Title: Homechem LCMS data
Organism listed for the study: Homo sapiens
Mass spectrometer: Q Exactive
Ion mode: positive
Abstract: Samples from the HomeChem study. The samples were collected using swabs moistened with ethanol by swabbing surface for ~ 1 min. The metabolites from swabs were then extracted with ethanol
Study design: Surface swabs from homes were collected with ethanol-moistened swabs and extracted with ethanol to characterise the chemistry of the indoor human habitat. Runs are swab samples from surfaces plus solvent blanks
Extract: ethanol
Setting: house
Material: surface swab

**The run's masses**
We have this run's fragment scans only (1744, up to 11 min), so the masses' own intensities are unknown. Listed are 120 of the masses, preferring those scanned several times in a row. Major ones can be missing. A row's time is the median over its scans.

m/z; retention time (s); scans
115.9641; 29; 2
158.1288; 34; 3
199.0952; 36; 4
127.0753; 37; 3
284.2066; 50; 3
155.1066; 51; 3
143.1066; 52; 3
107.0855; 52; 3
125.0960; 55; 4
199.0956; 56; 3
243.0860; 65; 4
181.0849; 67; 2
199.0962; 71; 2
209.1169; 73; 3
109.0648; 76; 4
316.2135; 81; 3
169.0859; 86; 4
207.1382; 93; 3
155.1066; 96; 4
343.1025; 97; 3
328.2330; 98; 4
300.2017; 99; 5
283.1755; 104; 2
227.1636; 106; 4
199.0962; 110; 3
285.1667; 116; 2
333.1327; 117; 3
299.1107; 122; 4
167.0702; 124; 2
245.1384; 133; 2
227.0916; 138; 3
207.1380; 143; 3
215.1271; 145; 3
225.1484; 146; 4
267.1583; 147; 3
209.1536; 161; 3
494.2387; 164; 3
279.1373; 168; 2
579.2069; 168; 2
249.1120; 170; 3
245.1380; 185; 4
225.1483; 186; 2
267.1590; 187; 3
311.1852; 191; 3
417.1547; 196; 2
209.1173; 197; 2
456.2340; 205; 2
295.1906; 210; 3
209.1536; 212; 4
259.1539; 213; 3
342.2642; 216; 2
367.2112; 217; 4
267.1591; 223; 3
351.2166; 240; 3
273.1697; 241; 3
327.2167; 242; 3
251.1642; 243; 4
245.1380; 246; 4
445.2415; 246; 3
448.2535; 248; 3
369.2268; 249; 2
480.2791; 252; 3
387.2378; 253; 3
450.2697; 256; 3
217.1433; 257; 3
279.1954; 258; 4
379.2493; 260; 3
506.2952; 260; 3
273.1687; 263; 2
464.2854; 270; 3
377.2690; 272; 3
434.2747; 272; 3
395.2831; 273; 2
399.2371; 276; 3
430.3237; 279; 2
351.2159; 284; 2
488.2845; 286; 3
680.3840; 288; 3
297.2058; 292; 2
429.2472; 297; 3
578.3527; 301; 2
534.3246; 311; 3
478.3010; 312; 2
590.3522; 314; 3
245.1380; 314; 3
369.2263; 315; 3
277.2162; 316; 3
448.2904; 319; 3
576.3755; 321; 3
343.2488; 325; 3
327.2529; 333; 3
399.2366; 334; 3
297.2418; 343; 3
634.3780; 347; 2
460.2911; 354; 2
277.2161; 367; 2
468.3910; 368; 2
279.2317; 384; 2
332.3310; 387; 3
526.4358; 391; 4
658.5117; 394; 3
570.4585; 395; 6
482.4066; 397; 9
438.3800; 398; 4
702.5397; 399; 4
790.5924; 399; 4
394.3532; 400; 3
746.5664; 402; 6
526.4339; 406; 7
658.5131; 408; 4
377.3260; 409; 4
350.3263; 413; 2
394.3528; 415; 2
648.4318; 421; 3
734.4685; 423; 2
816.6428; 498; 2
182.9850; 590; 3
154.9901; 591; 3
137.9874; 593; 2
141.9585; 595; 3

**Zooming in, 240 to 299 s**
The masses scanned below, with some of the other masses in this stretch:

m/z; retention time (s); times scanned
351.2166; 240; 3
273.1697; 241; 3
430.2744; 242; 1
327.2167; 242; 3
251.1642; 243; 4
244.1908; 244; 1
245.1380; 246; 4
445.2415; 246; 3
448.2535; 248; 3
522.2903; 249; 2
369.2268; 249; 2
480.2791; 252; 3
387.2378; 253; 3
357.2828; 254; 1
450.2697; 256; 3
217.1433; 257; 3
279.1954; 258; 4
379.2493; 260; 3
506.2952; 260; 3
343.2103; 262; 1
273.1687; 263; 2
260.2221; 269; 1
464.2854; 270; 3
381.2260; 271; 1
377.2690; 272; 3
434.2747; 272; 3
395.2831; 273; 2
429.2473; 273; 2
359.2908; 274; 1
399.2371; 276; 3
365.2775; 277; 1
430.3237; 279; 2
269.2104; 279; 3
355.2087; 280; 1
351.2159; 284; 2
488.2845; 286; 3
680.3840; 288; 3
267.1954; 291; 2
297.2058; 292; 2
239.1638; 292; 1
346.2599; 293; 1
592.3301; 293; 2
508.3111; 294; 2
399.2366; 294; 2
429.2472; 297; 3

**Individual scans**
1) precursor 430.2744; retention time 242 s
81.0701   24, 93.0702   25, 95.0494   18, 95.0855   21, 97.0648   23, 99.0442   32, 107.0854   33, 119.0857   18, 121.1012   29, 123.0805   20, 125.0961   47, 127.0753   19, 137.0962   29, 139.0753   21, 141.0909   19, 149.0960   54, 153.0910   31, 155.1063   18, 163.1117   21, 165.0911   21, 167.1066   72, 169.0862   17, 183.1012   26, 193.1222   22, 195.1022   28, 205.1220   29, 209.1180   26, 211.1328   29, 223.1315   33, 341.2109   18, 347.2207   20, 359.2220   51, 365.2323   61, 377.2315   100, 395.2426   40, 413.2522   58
Low-mass fragments fit 163.1117 C11H15O+, 149.0960 C10H13O+, 141.0909 C8H13O2+, 137.0962 C9H13O+, 127.0753 C7H11O2+, 123.0805 C8H11O+, 121.1012 C9H13+, 119.0857 C9H11+, 107.0854 C8H11+, 99.0442 C5H7O2+, 97.0648 C6H9O+, 95.0855 C7H11+, 95.0494 C6H7O+, 93.0702 C7H9+, 81.0701 C6H9+.

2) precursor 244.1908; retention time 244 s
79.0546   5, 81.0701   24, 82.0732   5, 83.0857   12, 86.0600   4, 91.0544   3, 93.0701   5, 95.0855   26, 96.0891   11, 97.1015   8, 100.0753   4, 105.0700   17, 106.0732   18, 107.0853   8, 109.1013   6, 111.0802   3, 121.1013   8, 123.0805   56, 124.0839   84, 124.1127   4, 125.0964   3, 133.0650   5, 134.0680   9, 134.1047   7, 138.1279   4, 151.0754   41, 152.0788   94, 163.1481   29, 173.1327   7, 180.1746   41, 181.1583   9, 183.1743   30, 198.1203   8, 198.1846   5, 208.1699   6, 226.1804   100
C13H26NO3+; most likely C13H25NO3 as [M+H]+. No structure assigned.
Peak formulas, by exact mass:
- m/z 79.0546 C6H7+
- m/z 81.0701 C6H9+
- m/z 83.0857 C6H11+
- m/z 86.0600 C4H8NO+
- m/z 93.0701 C7H9+
- m/z 95.0855 C7H11+
- m/z 97.1015 C7H13+
- m/z 105.0700 C8H9+
- m/z 107.0853 C8H11+
- m/z 109.1013 C8H13+
- m/z 121.1013 C9H13+
- m/z 123.0805 C8H11O+
- m/z 124.1127 C8H14N+
- m/z 133.0650 C9H9O+
- m/z 138.1279 C9H16N+
- m/z 163.1481 C12H19+
- m/z 173.1327 C13H17+
- m/z 180.1746 C12H22N+
- m/z 181.1583 C12H21O+
- m/z 183.1743 C12H23O+
- m/z 198.1846 C12H24NO+
- m/z 208.1699 C13H22NO+
- m/z 226.1804 C13H24NO2+

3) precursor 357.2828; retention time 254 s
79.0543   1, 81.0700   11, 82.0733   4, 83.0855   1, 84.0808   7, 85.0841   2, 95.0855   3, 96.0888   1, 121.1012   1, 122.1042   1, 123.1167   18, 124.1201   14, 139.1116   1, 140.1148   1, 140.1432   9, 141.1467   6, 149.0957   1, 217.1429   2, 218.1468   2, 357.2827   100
C20H38NO4+; most likely C20H37NO4 as [M+H]+. No structure assigned. Likely class: Fatty Acyls. The selected precursor is its M+1 isotope peak.

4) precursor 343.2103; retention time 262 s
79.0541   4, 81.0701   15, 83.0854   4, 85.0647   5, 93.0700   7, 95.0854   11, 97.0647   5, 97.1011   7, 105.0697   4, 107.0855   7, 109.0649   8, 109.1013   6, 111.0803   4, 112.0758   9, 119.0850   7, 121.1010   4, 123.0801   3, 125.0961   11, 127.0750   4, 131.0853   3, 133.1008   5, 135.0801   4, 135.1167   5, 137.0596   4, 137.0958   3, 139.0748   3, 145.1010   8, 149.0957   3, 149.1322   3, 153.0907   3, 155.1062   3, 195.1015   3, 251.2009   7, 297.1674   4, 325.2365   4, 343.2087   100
Precursor loses C2H6O to 297.1674. Low-mass fragments fit 149.1322 C11H17+, 145.1010 C11H13+, 135.1167 C10H15+, 133.1008 C10H13+, 131.0853 C10H11+, 121.1010 C9H13+, 119.0850 C9H11+, 112.0758 C6H10NO+, 111.0803 C7H11O+, 109.1013 C8H13+, 109.0649 C7H9O+, 107.0855 C8H11+, 105.0697 C8H9+, 97.1011 C7H13+, 97.0647 C6H9O+, 95.0854 C7H11+, 93.0700 C7H9+, 85.0647 C5H9O+, 83.0854 C6H11+, 81.0701 C6H9+, 79.0541 C6H7+.

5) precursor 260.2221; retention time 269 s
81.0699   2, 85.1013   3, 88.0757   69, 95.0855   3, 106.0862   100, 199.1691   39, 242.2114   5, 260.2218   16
Likely N,N-bis(2-hydroxyethyl)decanamide, CCCCCCCCCC(=O)N(CCO)CCO (C14H29NO3, [M+H]+). Likely class: Fatty Acyls.
Peak formulas, by exact mass:
- m/z 88.0757 C4H10NO+
- m/z 106.0862 C4H12NO2+ (piece *N(CCO)CCO)
- m/z 199.1691 C12H23O2+
- m/z 242.2114 C14H28NO2+
- m/z 260.2218 C14H30NO3+ precursor
Candidates for C14H29NO3 [M+H]+, with the chance of each:
- 77% N,N-bis(2-hydroxyethyl)decanamide, CCCCCCCCCC(=O)N(CCO)CCO
- 23% not listed

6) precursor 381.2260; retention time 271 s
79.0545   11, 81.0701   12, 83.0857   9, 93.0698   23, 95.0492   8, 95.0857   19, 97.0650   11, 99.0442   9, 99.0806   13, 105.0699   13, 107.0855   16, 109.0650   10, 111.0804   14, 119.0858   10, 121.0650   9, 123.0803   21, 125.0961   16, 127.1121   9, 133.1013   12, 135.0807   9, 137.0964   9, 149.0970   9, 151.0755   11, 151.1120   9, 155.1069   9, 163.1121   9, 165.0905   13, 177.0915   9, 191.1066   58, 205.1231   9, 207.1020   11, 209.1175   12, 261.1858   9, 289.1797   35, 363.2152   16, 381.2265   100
Best ion formula, uncertain: C21H33O6+. A better scan would help confirm this.
Peak formulas, by exact mass:
- m/z 79.0545 C6H7+
- m/z 81.0701 C6H9+
- m/z 83.0857 C6H11+
- m/z 93.0698 C7H9+
- m/z 95.0492 C6H7O+
- m/z 95.0857 C7H11+
- m/z 97.0650 C6H9O+
- m/z 99.0442 C5H7O2+
- m/z 99.0806 C6H11O+
- m/z 105.0699 C8H9+
- m/z 107.0855 C8H11+
- m/z 109.0650 C7H9O+
- m/z 111.0804 C7H11O+
- m/z 119.0858 C9H11+
- m/z 121.0650 C8H9O+
- m/z 123.0803 C8H11O+
- m/z 127.1121 C8H15O+
- m/z 133.1013 C10H13+
- m/z 137.0964 C9H13O+
- m/z 149.0970 C10H13O+
- m/z 151.0755 C9H11O2+
- m/z 151.1120 C10H15O+
- m/z 155.1069 C9H15O2+
- m/z 163.1121 C11H15O+
- m/z 165.0905 C10H13O2+
- m/z 177.0915 C11H13O2+
- m/z 191.1066 C12H15O2+
- m/z 205.1231 C13H17O2+
- m/z 207.1020 C12H15O3+
- m/z 209.1175 C12H17O3+
- m/z 261.1858 C17H25O2+
- m/z 289.1797 C18H25O3+
- m/z 363.2152 C21H31O5+
- m/z 381.2265 C21H33O6+ precursor

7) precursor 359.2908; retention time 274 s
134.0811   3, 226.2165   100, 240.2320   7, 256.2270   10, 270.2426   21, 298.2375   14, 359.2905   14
Best ion formula, uncertain: C19H39N2O4+.
Peak formulas, by exact mass:
- m/z 226.2165 C14H28NO+
- m/z 240.2320 C15H30NO+
- m/z 256.2270 C15H30NO2+
- m/z 270.2426 C16H32NO2+
- m/z 298.2375 C17H32NO3+
- m/z 359.2905 C19H39N2O4+ precursor
Candidates for C19H38N2O4 [M+H]+, with the chance of each:
- 20% CCCCCCCCCCCC(=O)NCCN(CCO)CCC(=O)O
- 6% CCCCCCCCCCCC(=O)NCCN(CCO)C(C)C(=O)O
- 74% not listed

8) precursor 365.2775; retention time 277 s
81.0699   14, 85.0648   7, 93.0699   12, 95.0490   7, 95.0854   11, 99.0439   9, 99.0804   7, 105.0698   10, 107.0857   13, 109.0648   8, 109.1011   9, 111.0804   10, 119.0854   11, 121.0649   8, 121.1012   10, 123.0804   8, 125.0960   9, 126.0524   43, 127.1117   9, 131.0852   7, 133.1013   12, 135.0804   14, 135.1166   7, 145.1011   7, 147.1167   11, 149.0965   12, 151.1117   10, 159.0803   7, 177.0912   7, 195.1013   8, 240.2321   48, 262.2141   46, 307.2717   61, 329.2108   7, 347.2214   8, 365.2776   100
[M+Na]+ of C19H38N2O3; probably Lauramidopropyl betaine, CCCCCCCCCCCC(=O)NCCC[N+](C)(C)CC(=O)[O-] or a near isomer.
Peak formulas, by exact mass:
- m/z 81.0699 C6H9+
- m/z 85.0648 C5H9O+
- m/z 93.0699 C7H9+
- m/z 95.0490 C6H7O+
- m/z 95.0854 C7H11+
- m/z 99.0439 C5H7O2+
- m/z 99.0804 C6H11O+
- m/z 105.0698 C8H9+
- m/z 107.0857 C8H11+
- m/z 109.0648 C7H9O+
- m/z 109.1011 C8H13+
- m/z 111.0804 C7H11O+
- m/z 119.0854 C9H11+
- m/z 121.0649 C8H9O+
- m/z 121.1012 C9H13+
- m/z 123.0804 C8H11O+
- m/z 126.0524 C4H9NNaO2+
- m/z 127.1117 C8H15O+
- m/z 131.0852 C10H11+
- m/z 133.1013 C10H13+
- m/z 135.1166 C10H15+
- m/z 145.1011 C11H13+
- m/z 147.1167 C11H15+
- m/z 149.0965 C10H13O+
- m/z 151.1117 C10H15O+
- m/z 159.0803 C11H11O+
- m/z 177.0912 C11H13O2+
- m/z 195.1013 C11H15O3+
- m/z 240.2321 C15H30NO+
- m/z 262.2141 C15H29NNaO+
- m/z 307.2717 C17H36N2NaO+
- m/z 365.2776 C19H38N2NaO3+ precursor

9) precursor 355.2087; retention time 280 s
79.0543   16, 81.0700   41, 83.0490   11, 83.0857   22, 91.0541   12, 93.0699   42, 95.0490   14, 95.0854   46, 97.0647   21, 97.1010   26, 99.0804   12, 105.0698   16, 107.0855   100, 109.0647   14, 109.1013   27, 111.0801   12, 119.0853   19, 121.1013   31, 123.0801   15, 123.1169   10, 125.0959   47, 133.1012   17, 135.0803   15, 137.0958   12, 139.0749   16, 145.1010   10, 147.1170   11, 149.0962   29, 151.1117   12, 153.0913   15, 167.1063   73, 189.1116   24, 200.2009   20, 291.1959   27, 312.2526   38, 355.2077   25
Low-mass fragments fit 153.0913 C9H13O2+, 151.1117 C10H15O+, 149.0962 C10H13O+, 147.1170 C11H15+, 145.1010 C11H13+, 133.1012 C10H13+, 123.1169 C9H15+, 121.1013 C9H13+, 119.0853 C9H11+, 109.1013 C8H13+, 109.0647 C7H9O+, 107.0855 C8H11+, 105.0698 C8H9+, 99.0804 C6H11O+, 97.1010 C7H13+, 97.0647 C6H9O+, 95.0854 C7H11+, 95.0490 C6H7O+, 93.0699 C7H9+, 91.0541 C7H7+, 83.0857 C6H11+, 83.0490 C5H7O+, 81.0700 C6H9+, 79.0543 C6H7+.

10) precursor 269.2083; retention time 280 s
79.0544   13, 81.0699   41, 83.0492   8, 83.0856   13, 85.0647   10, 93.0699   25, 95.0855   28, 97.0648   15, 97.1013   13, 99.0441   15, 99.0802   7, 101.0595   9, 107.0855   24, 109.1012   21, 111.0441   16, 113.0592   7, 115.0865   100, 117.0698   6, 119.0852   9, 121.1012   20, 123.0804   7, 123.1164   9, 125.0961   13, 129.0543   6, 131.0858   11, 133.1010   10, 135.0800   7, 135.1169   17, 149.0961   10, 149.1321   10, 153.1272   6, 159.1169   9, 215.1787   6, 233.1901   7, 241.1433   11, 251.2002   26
Not annotated.

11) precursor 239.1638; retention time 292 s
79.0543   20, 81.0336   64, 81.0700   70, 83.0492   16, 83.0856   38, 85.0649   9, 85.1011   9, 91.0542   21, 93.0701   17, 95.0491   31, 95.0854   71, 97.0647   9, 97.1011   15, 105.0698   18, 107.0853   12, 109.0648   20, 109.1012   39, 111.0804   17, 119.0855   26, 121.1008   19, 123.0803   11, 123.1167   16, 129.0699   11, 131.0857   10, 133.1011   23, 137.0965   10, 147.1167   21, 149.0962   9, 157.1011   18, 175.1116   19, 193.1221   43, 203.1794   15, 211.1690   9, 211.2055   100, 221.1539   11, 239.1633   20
C14H23O3+; most likely C14H22O3 as [M+H]+. No structure assigned.
Peak formulas, by exact mass:
- m/z 79.0543 C6H7+
- m/z 81.0336 C5H5O+
- m/z 81.0700 C6H9+
- m/z 83.0492 C5H7O+
- m/z 83.0856 C6H11+
- m/z 85.0649 C5H9O+
- m/z 85.1011 C6H13+
- m/z 91.0542 C7H7+
- m/z 93.0701 C7H9+
- m/z 95.0491 C6H7O+
- m/z 95.0854 C7H11+
- m/z 97.0647 C6H9O+
- m/z 97.1011 C7H13+
- m/z 105.0698 C8H9+
- m/z 107.0853 C8H11+
- m/z 109.0648 C7H9O+
- m/z 109.1012 C8H13+
- m/z 111.0804 C7H11O+
- m/z 119.0855 C9H11+
- m/z 121.1008 C9H13+
- m/z 123.0803 C8H11O+
- m/z 123.1167 C9H15+
- m/z 129.0699 C10H9+
- m/z 131.0857 C10H11+
- m/z 133.1011 C10H13+
- m/z 137.0965 C9H13O+
- m/z 147.1167 C11H15+
- m/z 149.0962 C10H13O+
- m/z 157.1011 C12H13+
- m/z 175.1116 C12H15O+
- m/z 193.1221 C12H17O2+
- m/z 211.1690 C13H23O2+
- m/z 221.1539 C14H21O2+
- m/z 239.1633 C14H23O3+ precursor
Candidates for C14H22O3 [M+H]+, with the chance of each:
- 13% CCOC(=O)CCCCCCCc1ccco1 (in silico)
- 3% ethyl 7-(2-oxocyclopent-3-en-1-yl)heptanoate, CCOC(=O)CCCCCCC1CC=CC1=O
- 84% not listed

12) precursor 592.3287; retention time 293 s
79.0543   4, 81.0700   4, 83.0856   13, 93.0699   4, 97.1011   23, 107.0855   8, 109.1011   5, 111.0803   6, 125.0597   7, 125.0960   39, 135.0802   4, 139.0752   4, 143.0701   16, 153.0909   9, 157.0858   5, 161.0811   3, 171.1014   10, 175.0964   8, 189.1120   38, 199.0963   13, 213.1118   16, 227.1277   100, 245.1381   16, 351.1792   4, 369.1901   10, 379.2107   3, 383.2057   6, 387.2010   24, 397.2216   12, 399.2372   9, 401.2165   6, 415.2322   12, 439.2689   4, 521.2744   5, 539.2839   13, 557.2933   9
Best ion formula, uncertain: C28H50NO12+.
Peak formulas, by exact mass:
- m/z 79.0543 C6H7+
- m/z 83.0856 C6H11+
- m/z 93.0699 C7H9+
- m/z 97.1011 C7H13+
- m/z 107.0855 C8H11+
- m/z 109.1011 C8H13+
- m/z 111.0803 C7H11O+
- m/z 125.0597 C7H9O2+
- m/z 139.0752 C8H11O2+
- m/z 143.0701 C7H11O3+
- m/z 153.0909 C9H13O2+
- m/z 157.0858 C8H13O3+
- m/z 171.1014 C9H15O3+
- m/z 175.0964 C8H15O4+
- m/z 189.1120 C9H17O4+
- m/z 199.0963 C10H15O4+
- m/z 213.1118 C11H17O4+
- m/z 227.1277 C12H19O4+
- m/z 245.1381 C12H21O5+
- m/z 369.1901 C19H29O7+
- m/z 383.2057 C20H31O7+
- m/z 387.2010 C19H31O8+
- m/z 397.2216 C21H33O7+
- m/z 399.2372 C21H35O7+
- m/z 401.2165 C20H33O8+
- m/z 415.2322 C21H35O8+
- m/z 439.2689 C24H39O7+
- m/z 521.2744 C28H41O9+
- m/z 539.2839 C28H43O10+
- m/z 557.2933 C28H45O11+

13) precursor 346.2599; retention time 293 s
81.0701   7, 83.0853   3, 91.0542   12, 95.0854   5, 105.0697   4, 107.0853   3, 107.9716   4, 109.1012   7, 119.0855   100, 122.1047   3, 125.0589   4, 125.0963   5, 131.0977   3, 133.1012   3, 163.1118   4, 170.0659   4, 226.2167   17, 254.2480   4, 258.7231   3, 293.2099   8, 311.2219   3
C18H36NO5+; most likely C18H32O5 as [M+NH4]+. No structure assigned. A better scan would help confirm this.
Peak formulas, by exact mass:
- m/z 81.0701 C6H9+
- m/z 91.0542 C7H7+
- m/z 95.0854 C7H11+
- m/z 109.1012 C8H13+
- m/z 119.0855 C9H11+
- m/z 226.2167 C14H28NO+
- m/z 293.2099 C18H29O3+

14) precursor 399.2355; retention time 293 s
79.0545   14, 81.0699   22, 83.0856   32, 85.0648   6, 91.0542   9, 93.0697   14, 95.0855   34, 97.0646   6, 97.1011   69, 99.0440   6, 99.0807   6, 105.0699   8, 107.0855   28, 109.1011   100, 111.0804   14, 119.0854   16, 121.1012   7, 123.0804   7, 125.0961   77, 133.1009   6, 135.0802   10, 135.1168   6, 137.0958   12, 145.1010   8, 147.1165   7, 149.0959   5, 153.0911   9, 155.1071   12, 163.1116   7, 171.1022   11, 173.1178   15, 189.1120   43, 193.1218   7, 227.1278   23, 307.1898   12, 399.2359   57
C21H35O7+; most likely C21H34O7 as [M+H]+. No structure assigned.
Peak formulas, by exact mass:
- m/z 79.0545 C6H7+
- m/z 81.0699 C6H9+
- m/z 83.0856 C6H11+
- m/z 85.0648 C5H9O+
- m/z 91.0542 C7H7+
- m/z 93.0697 C7H9+
- m/z 95.0855 C7H11+
- m/z 97.0646 C6H9O+
- m/z 97.1011 C7H13+
- m/z 99.0440 C5H7O2+
- m/z 99.0807 C6H11O+
- m/z 105.0699 C8H9+
- m/z 107.0855 C8H11+
- m/z 109.1011 C8H13+
- m/z 111.0804 C7H11O+
- m/z 119.0854 C9H11+
- m/z 121.1012 C9H13+
- m/z 123.0804 C8H11O+
- m/z 133.1009 C10H13+
- m/z 135.1168 C10H15+
- m/z 137.0958 C9H13O+
- m/z 145.1010 C11H13+
- m/z 147.1165 C11H15+
- m/z 149.0959 C10H13O+
- m/z 153.0911 C9H13O2+
- m/z 155.1071 C9H15O2+
- m/z 163.1116 C11H15O+
- m/z 171.1022 C9H15O3+
- m/z 173.1178 C9H17O3+
- m/z 189.1120 C9H17O4+
- m/z 193.1218 C12H17O2+
- m/z 227.1278 C12H19O4+
- m/z 307.1898 C18H27O4+
- m/z 399.2359 C21H35O7+ precursor

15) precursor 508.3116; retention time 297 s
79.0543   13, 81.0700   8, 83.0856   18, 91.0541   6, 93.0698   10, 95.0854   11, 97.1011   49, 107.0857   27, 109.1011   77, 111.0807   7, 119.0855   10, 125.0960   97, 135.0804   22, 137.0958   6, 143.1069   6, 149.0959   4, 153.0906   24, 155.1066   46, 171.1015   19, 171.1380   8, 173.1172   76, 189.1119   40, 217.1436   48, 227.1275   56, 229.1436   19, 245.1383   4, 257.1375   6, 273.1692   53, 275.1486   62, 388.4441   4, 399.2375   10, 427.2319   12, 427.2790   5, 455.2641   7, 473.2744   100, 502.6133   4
C24H46NO10+; most likely C24H42O10 as [M+NH4]+. No structure assigned.
Peak formulas, by exact mass:
- m/z 79.0543 C6H7+
- m/z 81.0700 C6H9+
- m/z 83.0856 C6H11+
- m/z 91.0541 C7H7+
- m/z 93.0698 C7H9+
- m/z 95.0854 C7H11+
- m/z 97.1011 C7H13+
- m/z 107.0857 C8H11+
- m/z 109.1011 C8H13+
- m/z 111.0807 C7H11O+
- m/z 119.0855 C9H11+
- m/z 137.0958 C9H13O+
- m/z 143.1069 C8H15O2+
- m/z 149.0959 C10H13O+
- m/z 153.0906 C9H13O2+
- m/z 155.1066 C9H15O2+
- m/z 171.1015 C9H15O3+
- m/z 171.1380 C10H19O2+
- m/z 173.1172 C9H17O3+
- m/z 189.1119 C9H17O4+
- m/z 217.1436 C11H21O4+
- m/z 227.1275 C12H19O4+
- m/z 229.1436 C12H21O4+
- m/z 245.1383 C12H21O5+
- m/z 257.1375 C13H21O5+
- m/z 273.1692 C14H25O5+
- m/z 275.1486 C13H23O6+
- m/z 399.2375 C21H35O7+
- m/z 427.2319 C22H35O8+
- m/z 455.2641 C24H39O8+
- m/z 473.2744 C24H41O9+

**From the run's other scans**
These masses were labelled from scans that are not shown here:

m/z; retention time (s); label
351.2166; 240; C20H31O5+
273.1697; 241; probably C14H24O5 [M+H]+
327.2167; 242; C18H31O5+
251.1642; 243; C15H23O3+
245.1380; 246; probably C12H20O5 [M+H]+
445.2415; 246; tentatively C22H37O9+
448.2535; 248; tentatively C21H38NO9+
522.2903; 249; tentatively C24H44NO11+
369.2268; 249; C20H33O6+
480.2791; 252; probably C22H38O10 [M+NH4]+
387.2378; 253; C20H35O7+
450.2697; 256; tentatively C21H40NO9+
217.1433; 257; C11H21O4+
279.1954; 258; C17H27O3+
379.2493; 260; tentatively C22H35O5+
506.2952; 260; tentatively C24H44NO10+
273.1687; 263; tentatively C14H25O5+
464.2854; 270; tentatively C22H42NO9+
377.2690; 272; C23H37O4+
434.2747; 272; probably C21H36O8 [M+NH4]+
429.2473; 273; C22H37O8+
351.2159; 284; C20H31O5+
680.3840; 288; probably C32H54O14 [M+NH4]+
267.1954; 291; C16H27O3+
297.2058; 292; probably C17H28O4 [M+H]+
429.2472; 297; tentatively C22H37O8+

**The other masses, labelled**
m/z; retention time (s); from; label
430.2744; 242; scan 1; not assigned
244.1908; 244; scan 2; probably C13H25NO3 [M+H]+
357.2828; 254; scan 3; perhaps an isotope peak of C20H38NO4+
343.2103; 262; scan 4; not assigned
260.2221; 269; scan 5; likely N,N-bis(2-hydroxyethyl)decanamide, C14H29NO3 [M+H]+, usually a lab contaminant
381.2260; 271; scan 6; tentatively C21H33O6+
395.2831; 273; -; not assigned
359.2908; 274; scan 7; tentatively C19H39N2O4+
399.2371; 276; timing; probably [M+H-H2O]+ of the molecule that gives 434.2747 (C21H36O8)
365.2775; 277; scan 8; likely Lauramidopropyl betaine or an isomer, C19H38N2O3 [M+Na]+, usually a lab contaminant
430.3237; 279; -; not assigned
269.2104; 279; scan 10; not assigned
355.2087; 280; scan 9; not assigned
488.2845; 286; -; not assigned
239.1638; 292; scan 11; probably C14H22O3 [M+H]+
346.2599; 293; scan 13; probably C18H32O5 [M+NH4]+
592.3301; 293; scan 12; tentatively C28H50NO12+
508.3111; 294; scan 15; probably C24H42O10 [M+NH4]+
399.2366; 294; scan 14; probably C21H34O7 [M+H]+

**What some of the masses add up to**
- At 272 s, 2 masses probably come from one molecule, C21H36O8: 434.2747 [M+NH4]+ and 399.2371 [M+H-H2O]+.